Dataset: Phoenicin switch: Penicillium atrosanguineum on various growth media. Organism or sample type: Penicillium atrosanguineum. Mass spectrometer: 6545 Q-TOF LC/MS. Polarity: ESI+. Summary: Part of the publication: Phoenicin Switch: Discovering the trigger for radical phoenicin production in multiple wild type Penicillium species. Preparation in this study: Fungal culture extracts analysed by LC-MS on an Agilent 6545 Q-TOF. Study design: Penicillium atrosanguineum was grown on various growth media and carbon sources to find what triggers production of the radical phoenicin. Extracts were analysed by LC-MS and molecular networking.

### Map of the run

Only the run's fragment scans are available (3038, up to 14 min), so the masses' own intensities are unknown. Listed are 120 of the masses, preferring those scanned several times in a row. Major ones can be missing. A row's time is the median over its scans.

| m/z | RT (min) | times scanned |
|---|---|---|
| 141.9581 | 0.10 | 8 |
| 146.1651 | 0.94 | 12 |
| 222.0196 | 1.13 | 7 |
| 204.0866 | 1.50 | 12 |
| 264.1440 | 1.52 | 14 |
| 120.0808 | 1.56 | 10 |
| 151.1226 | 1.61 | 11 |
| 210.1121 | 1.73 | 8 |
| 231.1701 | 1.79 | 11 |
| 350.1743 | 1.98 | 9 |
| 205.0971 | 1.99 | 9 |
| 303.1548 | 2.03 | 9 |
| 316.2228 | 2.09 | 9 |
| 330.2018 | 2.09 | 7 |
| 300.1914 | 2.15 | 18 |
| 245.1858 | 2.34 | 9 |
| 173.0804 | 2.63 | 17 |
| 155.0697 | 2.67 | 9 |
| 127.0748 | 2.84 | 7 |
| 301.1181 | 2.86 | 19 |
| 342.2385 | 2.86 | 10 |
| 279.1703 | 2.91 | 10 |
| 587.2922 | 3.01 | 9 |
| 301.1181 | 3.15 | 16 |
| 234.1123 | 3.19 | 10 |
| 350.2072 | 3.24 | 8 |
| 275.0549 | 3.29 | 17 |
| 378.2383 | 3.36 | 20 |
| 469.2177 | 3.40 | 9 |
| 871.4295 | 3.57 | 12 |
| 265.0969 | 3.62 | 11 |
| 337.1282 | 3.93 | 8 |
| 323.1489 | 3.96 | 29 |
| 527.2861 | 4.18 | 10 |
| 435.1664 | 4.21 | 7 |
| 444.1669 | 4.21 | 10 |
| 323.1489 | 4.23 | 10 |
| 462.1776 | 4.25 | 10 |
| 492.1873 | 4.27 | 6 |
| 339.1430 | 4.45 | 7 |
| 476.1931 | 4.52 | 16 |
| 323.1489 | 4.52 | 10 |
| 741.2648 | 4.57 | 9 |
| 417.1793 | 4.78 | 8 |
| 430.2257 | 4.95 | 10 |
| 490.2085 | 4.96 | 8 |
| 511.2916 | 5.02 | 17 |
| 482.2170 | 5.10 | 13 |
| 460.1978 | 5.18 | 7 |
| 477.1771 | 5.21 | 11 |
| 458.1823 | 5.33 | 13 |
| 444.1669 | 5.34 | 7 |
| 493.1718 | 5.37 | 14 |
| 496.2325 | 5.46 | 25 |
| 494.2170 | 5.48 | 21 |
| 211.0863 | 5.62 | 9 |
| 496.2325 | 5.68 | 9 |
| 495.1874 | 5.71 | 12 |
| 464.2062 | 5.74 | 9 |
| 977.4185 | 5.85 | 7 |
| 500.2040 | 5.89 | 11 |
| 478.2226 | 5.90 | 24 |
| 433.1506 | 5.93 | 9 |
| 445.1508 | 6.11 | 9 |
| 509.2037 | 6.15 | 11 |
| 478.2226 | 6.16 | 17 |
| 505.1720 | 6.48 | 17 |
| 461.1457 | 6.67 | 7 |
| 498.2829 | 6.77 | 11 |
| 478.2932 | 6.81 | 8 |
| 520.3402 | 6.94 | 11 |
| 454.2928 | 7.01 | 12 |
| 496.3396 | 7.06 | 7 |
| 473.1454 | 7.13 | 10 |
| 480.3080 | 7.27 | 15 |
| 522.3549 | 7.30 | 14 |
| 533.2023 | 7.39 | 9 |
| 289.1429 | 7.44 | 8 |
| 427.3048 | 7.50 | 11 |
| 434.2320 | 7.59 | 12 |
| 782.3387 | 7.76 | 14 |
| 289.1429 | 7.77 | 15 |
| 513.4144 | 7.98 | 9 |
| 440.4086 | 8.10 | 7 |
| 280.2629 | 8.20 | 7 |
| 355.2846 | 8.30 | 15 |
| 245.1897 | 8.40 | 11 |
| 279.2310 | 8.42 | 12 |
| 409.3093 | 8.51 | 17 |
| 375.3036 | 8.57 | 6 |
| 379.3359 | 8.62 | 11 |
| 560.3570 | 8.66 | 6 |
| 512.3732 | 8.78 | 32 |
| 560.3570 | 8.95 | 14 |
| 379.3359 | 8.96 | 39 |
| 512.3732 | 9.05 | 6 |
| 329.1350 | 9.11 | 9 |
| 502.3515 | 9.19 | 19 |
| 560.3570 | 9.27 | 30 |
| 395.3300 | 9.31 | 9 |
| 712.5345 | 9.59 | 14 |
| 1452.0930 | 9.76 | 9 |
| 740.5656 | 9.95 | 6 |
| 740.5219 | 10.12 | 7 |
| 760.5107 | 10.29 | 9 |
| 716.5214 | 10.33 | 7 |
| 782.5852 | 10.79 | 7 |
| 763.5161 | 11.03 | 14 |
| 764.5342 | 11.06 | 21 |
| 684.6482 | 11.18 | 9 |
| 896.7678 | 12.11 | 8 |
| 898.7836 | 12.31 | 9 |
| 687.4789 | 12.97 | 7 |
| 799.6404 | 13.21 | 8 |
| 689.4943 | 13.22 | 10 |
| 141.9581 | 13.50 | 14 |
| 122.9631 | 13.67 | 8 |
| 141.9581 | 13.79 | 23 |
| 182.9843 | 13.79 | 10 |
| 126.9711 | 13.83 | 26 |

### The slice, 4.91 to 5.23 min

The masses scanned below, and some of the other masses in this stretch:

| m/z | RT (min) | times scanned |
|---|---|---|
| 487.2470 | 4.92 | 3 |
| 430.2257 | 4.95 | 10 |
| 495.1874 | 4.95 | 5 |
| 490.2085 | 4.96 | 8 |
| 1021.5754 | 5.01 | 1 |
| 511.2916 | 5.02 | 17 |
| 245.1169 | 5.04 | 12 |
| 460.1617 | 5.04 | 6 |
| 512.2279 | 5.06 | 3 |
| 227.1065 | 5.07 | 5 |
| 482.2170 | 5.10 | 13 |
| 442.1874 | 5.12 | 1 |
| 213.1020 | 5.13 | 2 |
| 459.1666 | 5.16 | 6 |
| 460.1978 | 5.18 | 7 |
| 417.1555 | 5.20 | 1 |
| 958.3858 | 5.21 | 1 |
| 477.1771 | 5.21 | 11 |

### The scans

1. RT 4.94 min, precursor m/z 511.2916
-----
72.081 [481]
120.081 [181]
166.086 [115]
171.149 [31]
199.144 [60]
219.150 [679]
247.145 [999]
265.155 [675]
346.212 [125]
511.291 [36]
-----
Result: Likely Bilaid A, CC(C)C(NC(=O)C(N)Cc1ccccc1)C(=O)NC(C(=O)NC(Cc1ccccc1)C(=O)O)C(C)C or a close isomer (C28H38N4O5, [M+H]+).
Fragment ions:
m/z 72.081 C4H10N+
m/z 120.081 C8H10N+
m/z 166.086 C9H12NO2+
m/z 199.144 C10H19N2O2+
m/z 219.150 C13H19N2O+
m/z 247.145 C14H19N2O2+
m/z 265.155 C14H21N2O3+
m/z 346.212 C19H28N3O3+
m/z 511.291 precursor

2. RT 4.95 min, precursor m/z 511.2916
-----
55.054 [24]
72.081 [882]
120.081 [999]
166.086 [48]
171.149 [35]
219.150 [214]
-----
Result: The ion is C28H39N4O5+. Class: Polypeptides.
Fragment ions:
m/z 72.081 C4H10N+
m/z 120.081 C8H10N+
m/z 166.086 C9H12NO2+
m/z 219.150 C13H19N2O+

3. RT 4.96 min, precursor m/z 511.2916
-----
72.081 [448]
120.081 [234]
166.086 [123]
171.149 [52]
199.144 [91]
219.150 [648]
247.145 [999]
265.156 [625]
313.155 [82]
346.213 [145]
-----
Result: Likely Bilaid A, CC(C)C(NC(=O)C(N)Cc1ccccc1)C(=O)NC(C(=O)NC(Cc1ccccc1)C(=O)O)C(C)C or a close isomer (C28H38N4O5, [M+H]+).
Fragment ions:
m/z 72.081 C4H10N+
m/z 120.081 C8H10N+
m/z 166.086 C9H12NO2+
m/z 171.149 C9H19N2O+
m/z 199.144 C10H19N2O2+
m/z 219.150 C13H19N2O+
m/z 247.145 C14H19N2O2+
m/z 313.155 C18H21N2O3+
m/z 346.213 C19H28N3O3+

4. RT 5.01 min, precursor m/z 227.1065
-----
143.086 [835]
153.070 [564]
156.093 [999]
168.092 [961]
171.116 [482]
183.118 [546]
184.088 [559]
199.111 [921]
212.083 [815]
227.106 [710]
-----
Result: The ion is C15H15O2+. May be an in-source fragment.
Fragment ions:
m/z 143.086 C11H11+
m/z 153.070 C12H9+
m/z 156.093 C12H12+•
m/z 171.116 C13H15+
m/z 183.118 C14H15+
m/z 184.088 C13H12O+•
m/z 199.111 C14H15O+
m/z 212.083 C14H12O2+•
m/z 227.106 precursor

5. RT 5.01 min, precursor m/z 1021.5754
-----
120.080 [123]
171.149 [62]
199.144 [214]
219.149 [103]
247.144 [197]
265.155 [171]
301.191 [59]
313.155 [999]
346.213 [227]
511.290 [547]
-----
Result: Elutes with scan 1, and together they fit one molecule, C28H38N4O5, as [M+H]+ there and [2M+H]+ here. So this ion is probably C56H77N8O10+.
Fragment ions:
m/z 120.080 C8H10N+
m/z 171.149 C9H19N2O+
m/z 199.144 C10H19N2O2+
m/z 219.149 C13H19N2O+
m/z 247.144 C14H19N2O2+
m/z 265.155 C14H21N2O3+
m/z 301.191 C18H25N2O2+
m/z 313.155 C18H21N2O3+
m/z 346.213 C19H28N3O3+

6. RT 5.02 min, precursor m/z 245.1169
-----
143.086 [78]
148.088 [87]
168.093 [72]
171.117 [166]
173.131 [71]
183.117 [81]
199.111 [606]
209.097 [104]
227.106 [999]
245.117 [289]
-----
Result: Ion C15H17O3+, likely [M+H]+ of C15H16O3; structure open.
Fragment ions:
m/z 143.086 C11H11+
m/z 171.117 C13H15+
m/z 183.117 C14H15+
m/z 199.111 C14H15O+
m/z 227.106 C15H15O2+
m/z 245.117 precursor

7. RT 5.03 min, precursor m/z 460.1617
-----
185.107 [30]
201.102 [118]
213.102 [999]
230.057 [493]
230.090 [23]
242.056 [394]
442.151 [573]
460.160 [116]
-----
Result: Ion C24H22N5O5+, likely [M+H]+ of C24H21N5O5; structure open.
Fragment ions:
m/z 201.102 C12H13N2O+
m/z 213.102 C13H13N2O+
m/z 230.057 C11H8N3O3+
m/z 242.056 C12H8N3O3+
m/z 442.151 C24H20N5O4+
m/z 460.160 precursor

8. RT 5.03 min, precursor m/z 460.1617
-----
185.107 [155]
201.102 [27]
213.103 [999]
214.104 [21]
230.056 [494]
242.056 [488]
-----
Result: Best ion formula, uncertain: C24H22N5O5+.
Fragment ions:
m/z 185.107 C12H13N2+
m/z 213.103 C13H13N2O+
m/z 230.056 C11H8N3O3+
m/z 242.056 C12H8N3O3+

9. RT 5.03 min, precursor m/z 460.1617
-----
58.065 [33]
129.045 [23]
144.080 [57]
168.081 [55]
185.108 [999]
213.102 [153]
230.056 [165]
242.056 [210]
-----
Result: Best ion formula, uncertain: C24H22N5O5+. A better scan would help confirm this.
Fragment ions:
m/z 144.080 C10H10N+
m/z 168.081 C12H10N+
m/z 185.108 C12H13N2+
m/z 213.102 C13H13N2O+
m/z 230.056 C11H8N3O3+
m/z 242.056 C12H8N3O3+

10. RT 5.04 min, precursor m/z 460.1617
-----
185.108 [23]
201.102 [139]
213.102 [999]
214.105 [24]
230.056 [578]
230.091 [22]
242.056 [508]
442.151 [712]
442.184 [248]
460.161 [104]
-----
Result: Ion C24H22N5O5+, likely [M+H]+ of C24H21N5O5; structure open.
Fragment ions:
m/z 201.102 C12H13N2O+
m/z 213.102 C13H13N2O+
m/z 230.056 C11H8N3O3+
m/z 242.056 C12H8N3O3+
m/z 442.151 C24H20N5O4+
m/z 460.161 precursor

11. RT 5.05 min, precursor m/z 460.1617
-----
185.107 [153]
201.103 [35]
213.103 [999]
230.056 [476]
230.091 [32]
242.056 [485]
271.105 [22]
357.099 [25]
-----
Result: Best ion formula, uncertain: C24H22N5O5+.
Fragment ions:
m/z 185.107 C12H13N2+
m/z 213.103 C13H13N2O+
m/z 230.056 C11H8N3O3+
m/z 242.056 C12H8N3O3+

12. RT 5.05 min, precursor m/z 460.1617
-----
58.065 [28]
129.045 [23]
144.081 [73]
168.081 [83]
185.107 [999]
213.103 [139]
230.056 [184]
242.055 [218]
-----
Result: Best ion formula, uncertain: C24H22N5O5+. A better scan would help confirm this.
Fragment ions:
m/z 144.081 C10H10N+
m/z 168.081 C12H10N+
m/z 185.107 C12H13N2+
m/z 213.103 C13H13N2O+
m/z 230.056 C11H8N3O3+
m/z 242.055 C12H8N3O3+

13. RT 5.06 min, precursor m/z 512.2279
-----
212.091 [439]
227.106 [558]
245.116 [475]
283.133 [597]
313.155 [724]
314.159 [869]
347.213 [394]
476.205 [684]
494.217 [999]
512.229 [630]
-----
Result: Ion C28H34NO8+, likely [M+H]+ of C28H33NO8; structure open.
Fragment ions:
m/z 212.091 C10H14NO4+
m/z 227.106 C15H15O2+
m/z 283.133 C18H19O3+
m/z 314.159 C15H24NO6+
m/z 476.205 C28H30NO6+
m/z 494.217 C28H32NO7+
m/z 512.229 precursor

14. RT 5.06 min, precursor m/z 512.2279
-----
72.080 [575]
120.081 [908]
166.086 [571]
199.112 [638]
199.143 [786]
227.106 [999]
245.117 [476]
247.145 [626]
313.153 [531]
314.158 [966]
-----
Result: The ion is C28H34NO8+. A better scan would help confirm this.

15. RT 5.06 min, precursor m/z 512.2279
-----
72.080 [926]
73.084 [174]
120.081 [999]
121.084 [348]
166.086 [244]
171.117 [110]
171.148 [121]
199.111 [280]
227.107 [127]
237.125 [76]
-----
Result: The ion is C28H34NO8+. A better scan would help confirm this.
Fragment ions:
m/z 72.080 C4H10N+
m/z 120.081 C8H10N+
m/z 166.086 C9H12NO2+
m/z 171.117 C13H15+
m/z 199.111 C14H15O+
m/z 227.107 C15H15O2+

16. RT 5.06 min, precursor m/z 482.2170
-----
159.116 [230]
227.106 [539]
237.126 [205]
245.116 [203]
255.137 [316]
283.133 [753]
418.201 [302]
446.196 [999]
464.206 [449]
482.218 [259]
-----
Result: Ion C27H32NO7+, likely [M+H]+ of C27H31NO7; structure open.
Ranked candidates for C27H31NO7 [M+H]+:
CC(C=CC(=O)C(C)C(=O)NC(Cc1ccc(O)cc1)C(=O)O)=CC=CC(C)=CC(C)=CC(=O)O (in silico) (10%)
none of these (90%)
Fragment ions:
m/z 159.116 C12H15+
m/z 227.106 C15H15O2+
m/z 237.126 C17H17O+
m/z 255.137 C17H19O2+
m/z 283.133 C18H19O3+
m/z 418.201 C26H28NO4+
m/z 446.196 C27H28NO5+
m/z 464.206 C27H30NO6+
m/z 482.218 precursor

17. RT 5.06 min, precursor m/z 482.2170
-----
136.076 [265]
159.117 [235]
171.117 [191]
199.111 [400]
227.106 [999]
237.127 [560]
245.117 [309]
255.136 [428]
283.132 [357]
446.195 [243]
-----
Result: Ion C27H32NO7+, likely [M+H]+ of C27H31NO7; structure open. Class: Carboxylic acids and derivatives.
Fragment ions:
m/z 136.076 C8H10NO+
m/z 159.117 C12H15+
m/z 171.117 C13H15+
m/z 199.111 C14H15O+
m/z 227.106 C15H15O2+
m/z 237.127 C17H17O+
m/z 245.117 C15H17O3+
m/z 283.132 C18H19O3+
m/z 446.195 C27H28NO5+

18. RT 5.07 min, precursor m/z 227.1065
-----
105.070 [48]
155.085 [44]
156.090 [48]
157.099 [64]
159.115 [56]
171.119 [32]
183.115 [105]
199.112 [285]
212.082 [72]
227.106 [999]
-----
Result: Comes out with scan 6, and together they fit one molecule, C15H16O3, as [M+H]+ there and [M+H-H2O]+ here. So this ion is probably C15H15O2+.

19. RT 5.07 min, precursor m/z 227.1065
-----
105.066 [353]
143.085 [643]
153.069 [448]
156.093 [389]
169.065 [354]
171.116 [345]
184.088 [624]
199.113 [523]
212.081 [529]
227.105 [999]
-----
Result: Comes out with scan 6, and together they fit one molecule, C15H16O3, as [M+H]+ there and [M+H-H2O]+ here. The ion is then C15H15O2+.

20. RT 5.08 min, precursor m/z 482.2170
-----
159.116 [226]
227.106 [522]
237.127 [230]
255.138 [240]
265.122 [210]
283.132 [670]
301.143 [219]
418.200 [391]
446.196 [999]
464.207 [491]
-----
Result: Ion C27H32NO7+, likely [M+H]+ of C27H31NO7; structure open.
Ranked candidates for C27H31NO7 [M+H]+:
CC(C=CC(=O)C(C)C(=O)NC(Cc1ccc(O)cc1)C(=O)O)=CC=CC(C)=CC(C)=CC(=O)O (in silico) (10%)
none of these (90%)
Fragment ions:
m/z 159.116 C12H15+
m/z 227.106 C15H15O2+
m/z 237.127 C17H17O+
m/z 255.138 C17H19O2+
m/z 265.122 C18H17O2+
m/z 283.132 C18H19O3+
m/z 301.143 C18H21O4+
m/z 418.200 C26H28NO4+
m/z 446.196 C27H28NO5+
m/z 464.207 C27H30NO6+

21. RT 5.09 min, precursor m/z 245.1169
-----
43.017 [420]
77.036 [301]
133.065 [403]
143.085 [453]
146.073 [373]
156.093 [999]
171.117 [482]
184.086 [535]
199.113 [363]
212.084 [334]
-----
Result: The ion is C15H17O3+. May be an in-source fragment.
Fragment ions:
m/z 43.017 C2H3O+
m/z 133.065 C9H9O+
m/z 143.085 C11H11+
m/z 146.073 C10H10O+•
m/z 156.093 C12H12+•
m/z 171.117 C13H15+

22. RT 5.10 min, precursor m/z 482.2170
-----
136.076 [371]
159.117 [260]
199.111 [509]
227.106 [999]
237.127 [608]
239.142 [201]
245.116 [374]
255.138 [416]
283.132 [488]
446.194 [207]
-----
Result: Ion C27H32NO7+, likely [M+H]+ of C27H31NO7; structure open.
Fragment ions:
m/z 136.076 C8H10NO+
m/z 159.117 C12H15+
m/z 199.111 C14H15O+
m/z 227.106 C15H15O2+
m/z 237.127 C17H17O+
m/z 239.142 C17H19O+
m/z 245.116 C15H17O3+
m/z 255.138 C17H19O2+

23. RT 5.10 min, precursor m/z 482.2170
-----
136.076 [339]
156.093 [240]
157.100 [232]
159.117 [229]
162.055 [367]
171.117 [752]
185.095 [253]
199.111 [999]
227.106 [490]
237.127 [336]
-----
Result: The ion is C27H32NO7+.
Fragment ions:
m/z 136.076 C8H10NO+
m/z 156.093 C12H12+•
m/z 159.117 C12H15+
m/z 162.055 C9H8NO2+
m/z 171.117 C13H15+
m/z 185.095 C13H13O+
m/z 199.111 C14H15O+
m/z 227.106 C15H15O2+
m/z 237.127 C17H17O+

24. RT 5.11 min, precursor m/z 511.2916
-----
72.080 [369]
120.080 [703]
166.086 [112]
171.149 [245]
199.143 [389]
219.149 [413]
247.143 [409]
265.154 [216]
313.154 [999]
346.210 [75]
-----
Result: Ion C28H39N4O5+, likely [M+H]+ of C28H38N4O5; structure open.
Ranked candidates for C28H38N4O5 [M+H]+:
CC(C)C(N)C(=O)NC(C(=O)NC(Cc1ccccc1)C(=O)NC(Cc1ccccc1)C(=O)O)C(C)C (in silico) (20%)
Bilaid A, CC(C)C(NC(=O)C(N)Cc1ccccc1)C(=O)NC(C(=O)NC(Cc1ccccc1)C(=O)O)C(C)C (3%)
none of these (77%)
Fragment ions:
m/z 72.080 C4H10N+
m/z 120.080 C8H10N+
m/z 166.086 C9H12NO2+
m/z 171.149 C9H19N2O+
m/z 199.143 C10H19N2O2+
m/z 219.149 C13H19N2O+
m/z 247.143 C14H19N2O2+
m/z 265.154 C14H21N2O3+
m/z 313.154 C18H21N2O3+

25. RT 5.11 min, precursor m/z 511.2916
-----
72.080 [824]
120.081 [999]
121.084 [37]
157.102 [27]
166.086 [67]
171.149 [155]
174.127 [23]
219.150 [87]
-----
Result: The ion is C28H39N4O5+. Class: Polypeptides.
Fragment ions:
m/z 72.080 C4H10N+
m/z 120.081 C8H10N+
m/z 166.086 C9H12NO2+
m/z 171.149 C9H19N2O+
m/z 219.150 C13H19N2O+

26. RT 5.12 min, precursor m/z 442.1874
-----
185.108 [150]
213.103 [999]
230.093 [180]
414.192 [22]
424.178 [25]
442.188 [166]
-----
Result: The ion is C25H24N5O3+.
Fragment ions:
m/z 185.108 C12H13N2+
m/z 213.103 C13H13N2O+
m/z 230.093 C12H12N3O2+
m/z 442.188 precursor

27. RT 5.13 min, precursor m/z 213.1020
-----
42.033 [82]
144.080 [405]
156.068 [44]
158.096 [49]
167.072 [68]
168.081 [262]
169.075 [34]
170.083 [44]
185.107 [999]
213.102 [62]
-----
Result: The ion is C13H13N2O+. May be an in-source fragment.
Fragment ions:
m/z 42.033 C2H4N+
m/z 144.080 C10H10N+
m/z 158.096 C11H12N+
m/z 168.081 C12H10N+
m/z 185.107 C12H13N2+
m/z 213.102 precursor

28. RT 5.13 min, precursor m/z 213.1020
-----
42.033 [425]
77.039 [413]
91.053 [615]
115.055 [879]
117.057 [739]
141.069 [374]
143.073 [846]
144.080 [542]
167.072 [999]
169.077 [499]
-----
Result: The ion is C13H13N2O+. May be an in-source fragment.
Fragment ions:
m/z 42.033 C2H4N+
m/z 77.039 C6H5+
m/z 91.053 C7H7+
m/z 115.055 C9H7+
m/z 117.057 C8H7N+•
m/z 143.073 C10H9N+•
m/z 144.080 C10H10N+
m/z 167.072 C12H9N+•

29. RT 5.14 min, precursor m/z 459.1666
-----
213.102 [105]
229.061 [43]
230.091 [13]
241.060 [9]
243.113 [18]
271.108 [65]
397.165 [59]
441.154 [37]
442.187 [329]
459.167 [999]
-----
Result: The ion is C25H23N4O5+. A better scan would help confirm this.

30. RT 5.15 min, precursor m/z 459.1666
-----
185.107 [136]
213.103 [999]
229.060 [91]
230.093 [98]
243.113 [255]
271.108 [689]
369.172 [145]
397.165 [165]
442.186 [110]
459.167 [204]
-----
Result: The ion is C25H23N4O5+.
Ranked candidates:
CC(=O)c1nc2ccccc2c(=O)n1C1CC2(OC1=O)c1ccccc1N1C(=O)C(C)(C)NC12 as [M+H]+ (9%)
CC(=O)c1nc2ccccc2c(=O)n1C(CC1(O)c2ccccc2N2C(=O)C(C)(C)NC21)C(=O)O as [M+H-H2O]+ (4%)
none of these (87%)
Fragment ions:
m/z 185.107 C12H13N2+
m/z 213.103 C13H13N2O+
m/z 229.060 C12H9N2O3+
m/z 230.093 C12H12N3O2+
m/z 243.113 C14H15N2O2+
m/z 271.108 C15H15N2O3+
m/z 369.172 C23H21N4O+
m/z 397.165 C24H21N4O2+
m/z 459.167 precursor

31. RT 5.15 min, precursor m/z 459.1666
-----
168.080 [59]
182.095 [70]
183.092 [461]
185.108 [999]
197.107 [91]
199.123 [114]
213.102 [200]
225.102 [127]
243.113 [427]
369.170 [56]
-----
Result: Ion C25H23N4O5+, likely [M+H]+ of C25H22N4O5; structure open.
Ranked candidates:
CC(=O)c1nc2ccccc2c(=O)n1C1CC2(OC1=O)c1ccccc1N1C(=O)C(C)(C)NC12 as [M+H]+ (19%)
CC(=O)N1C2N(C(=O)C1(C)C)c1ccccc1C21CC(n2cnc3ccccc3c2=O)C(=O)O1 as [M+H]+ (in silico) (5%)
CC(=O)c1nc2ccccc2c(=O)n1C(CC1(O)c2ccccc2N2C(=O)C(C)(C)NC21)C(=O)O as [M+H-H2O]+ (4%)
none of these (72%)
Fragment ions:
m/z 168.080 C12H10N+
m/z 182.095 C13H12N+
m/z 183.092 C12H11N2+
m/z 185.108 C12H13N2+
m/z 197.107 C13H13N2+
m/z 199.123 C13H15N2+
m/z 213.102 C13H13N2O+
m/z 225.102 C14H13N2O+
m/z 243.113 C14H15N2O2+
m/z 369.170 C23H21N4O+

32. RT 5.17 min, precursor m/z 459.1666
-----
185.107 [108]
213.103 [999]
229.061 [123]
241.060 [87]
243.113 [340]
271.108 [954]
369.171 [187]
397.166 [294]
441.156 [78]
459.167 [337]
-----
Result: The ion is C25H23N4O5+.
Ranked candidates:
CC(=O)c1nc2ccccc2c(=O)n1C1CC2(OC1=O)c1ccccc1N1C(=O)C(C)(C)NC12 as [M+H]+ (9%)
CC(=O)c1nc2ccccc2c(=O)n1C(CC1(O)c2ccccc2N2C(=O)C(C)(C)NC21)C(=O)O as [M+H-H2O]+ (4%)
none of these (87%)
Fragment ions:
m/z 185.107 C12H13N2+
m/z 213.103 C13H13N2O+
m/z 229.061 C12H9N2O3+
m/z 241.060 C13H9N2O3+
m/z 243.113 C14H15N2O2+
m/z 271.108 C15H15N2O3+
m/z 369.171 C23H21N4O+
m/z 397.166 C24H21N4O2+
m/z 441.156 C25H21N4O4+
m/z 459.167 precursor

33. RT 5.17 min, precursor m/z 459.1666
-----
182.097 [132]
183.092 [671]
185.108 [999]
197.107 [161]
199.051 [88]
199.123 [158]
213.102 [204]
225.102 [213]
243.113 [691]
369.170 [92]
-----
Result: Best ion formula, uncertain: C25H23N4O5+.
Fragment ions:
m/z 182.097 C13H12N+
m/z 183.092 C12H11N2+
m/z 185.108 C12H13N2+
m/z 197.107 C13H13N2+
m/z 199.051 C11H7N2O2+
m/z 199.123 C13H15N2+
m/z 213.102 C13H13N2O+
m/z 225.102 C14H13N2O+
m/z 243.113 C14H15N2O2+
m/z 369.170 C23H21N4O+

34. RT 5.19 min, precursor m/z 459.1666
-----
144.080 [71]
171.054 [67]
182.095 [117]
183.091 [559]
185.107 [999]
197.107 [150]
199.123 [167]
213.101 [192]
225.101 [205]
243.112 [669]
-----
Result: Best ion formula, uncertain: C25H23N4O5+.
Fragment ions:
m/z 144.080 C10H10N+
m/z 182.095 C13H12N+
m/z 183.091 C12H11N2+
m/z 185.107 C12H13N2+
m/z 197.107 C13H13N2+
m/z 199.123 C13H15N2+
m/z 213.101 C13H13N2O+
m/z 243.112 C14H15N2O2+

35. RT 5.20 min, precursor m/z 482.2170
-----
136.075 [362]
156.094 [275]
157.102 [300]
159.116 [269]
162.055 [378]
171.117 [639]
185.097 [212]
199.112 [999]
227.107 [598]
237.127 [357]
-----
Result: The ion is C27H32NO7+.
Fragment ions:
m/z 136.075 C8H10NO+
m/z 156.094 C12H12+•
m/z 157.102 C12H13+
m/z 159.116 C12H15+
m/z 162.055 C9H8NO2+
m/z 171.117 C13H15+
m/z 185.097 C13H13O+
m/z 199.112 C14H15O+
m/z 227.107 C15H15O2+
m/z 237.127 C17H17O+

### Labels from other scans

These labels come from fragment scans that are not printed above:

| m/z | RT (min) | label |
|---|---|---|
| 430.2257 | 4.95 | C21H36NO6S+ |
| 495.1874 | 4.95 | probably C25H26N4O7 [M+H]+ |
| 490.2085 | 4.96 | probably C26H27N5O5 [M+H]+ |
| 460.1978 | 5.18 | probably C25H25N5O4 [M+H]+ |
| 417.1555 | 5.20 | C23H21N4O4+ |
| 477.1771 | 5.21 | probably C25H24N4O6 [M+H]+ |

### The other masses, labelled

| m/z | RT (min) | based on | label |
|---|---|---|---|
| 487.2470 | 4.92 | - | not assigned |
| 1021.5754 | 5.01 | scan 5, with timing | probably [2M+H]+ of the molecule that gives 511.2916 (likely Bilaid A or an isomer) |
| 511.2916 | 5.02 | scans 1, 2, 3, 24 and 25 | likely Bilaid A or an isomer, C28H38N4O5 [M+H]+ |
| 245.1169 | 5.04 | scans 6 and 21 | probably C15H16O3 [M+H]+ |
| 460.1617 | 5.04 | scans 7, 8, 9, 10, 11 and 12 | probably C24H21N5O5 [M+H]+ |
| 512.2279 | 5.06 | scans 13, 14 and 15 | probably C28H33NO8 [M+H]+ |
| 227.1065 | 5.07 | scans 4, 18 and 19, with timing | probably [M+H-H2O]+ of the molecule that gives 245.1169 (C15H16O3) |
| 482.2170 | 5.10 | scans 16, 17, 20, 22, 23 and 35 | probably C27H31NO7 [M+H]+ |
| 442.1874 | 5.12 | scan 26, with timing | probably [M+H-H2O]+ of the molecule that gives 460.1978 (C25H25N5O4) |
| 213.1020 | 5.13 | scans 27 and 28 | C13H13N2O+ |
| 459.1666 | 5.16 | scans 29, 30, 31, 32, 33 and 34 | probably C25H22N4O5 [M+H]+ |
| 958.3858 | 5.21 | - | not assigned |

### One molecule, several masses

- At 5.02 min, 2 masses probably come from one molecule, likely Bilaid A or an isomer (C28H38N4O5): 511.2916 [M+H]+ and 1021.5754 [2M+H]+.
- At 5.04 min, 2 masses probably come from one molecule, C15H16O3: 245.1169 [M+H]+ and 227.1065 [M+H-H2O]+.
- At 5.18 min, 2 masses probably come from one molecule, C25H25N5O4: 460.1978 [M+H]+ and 442.1874 [M+H-H2O]+.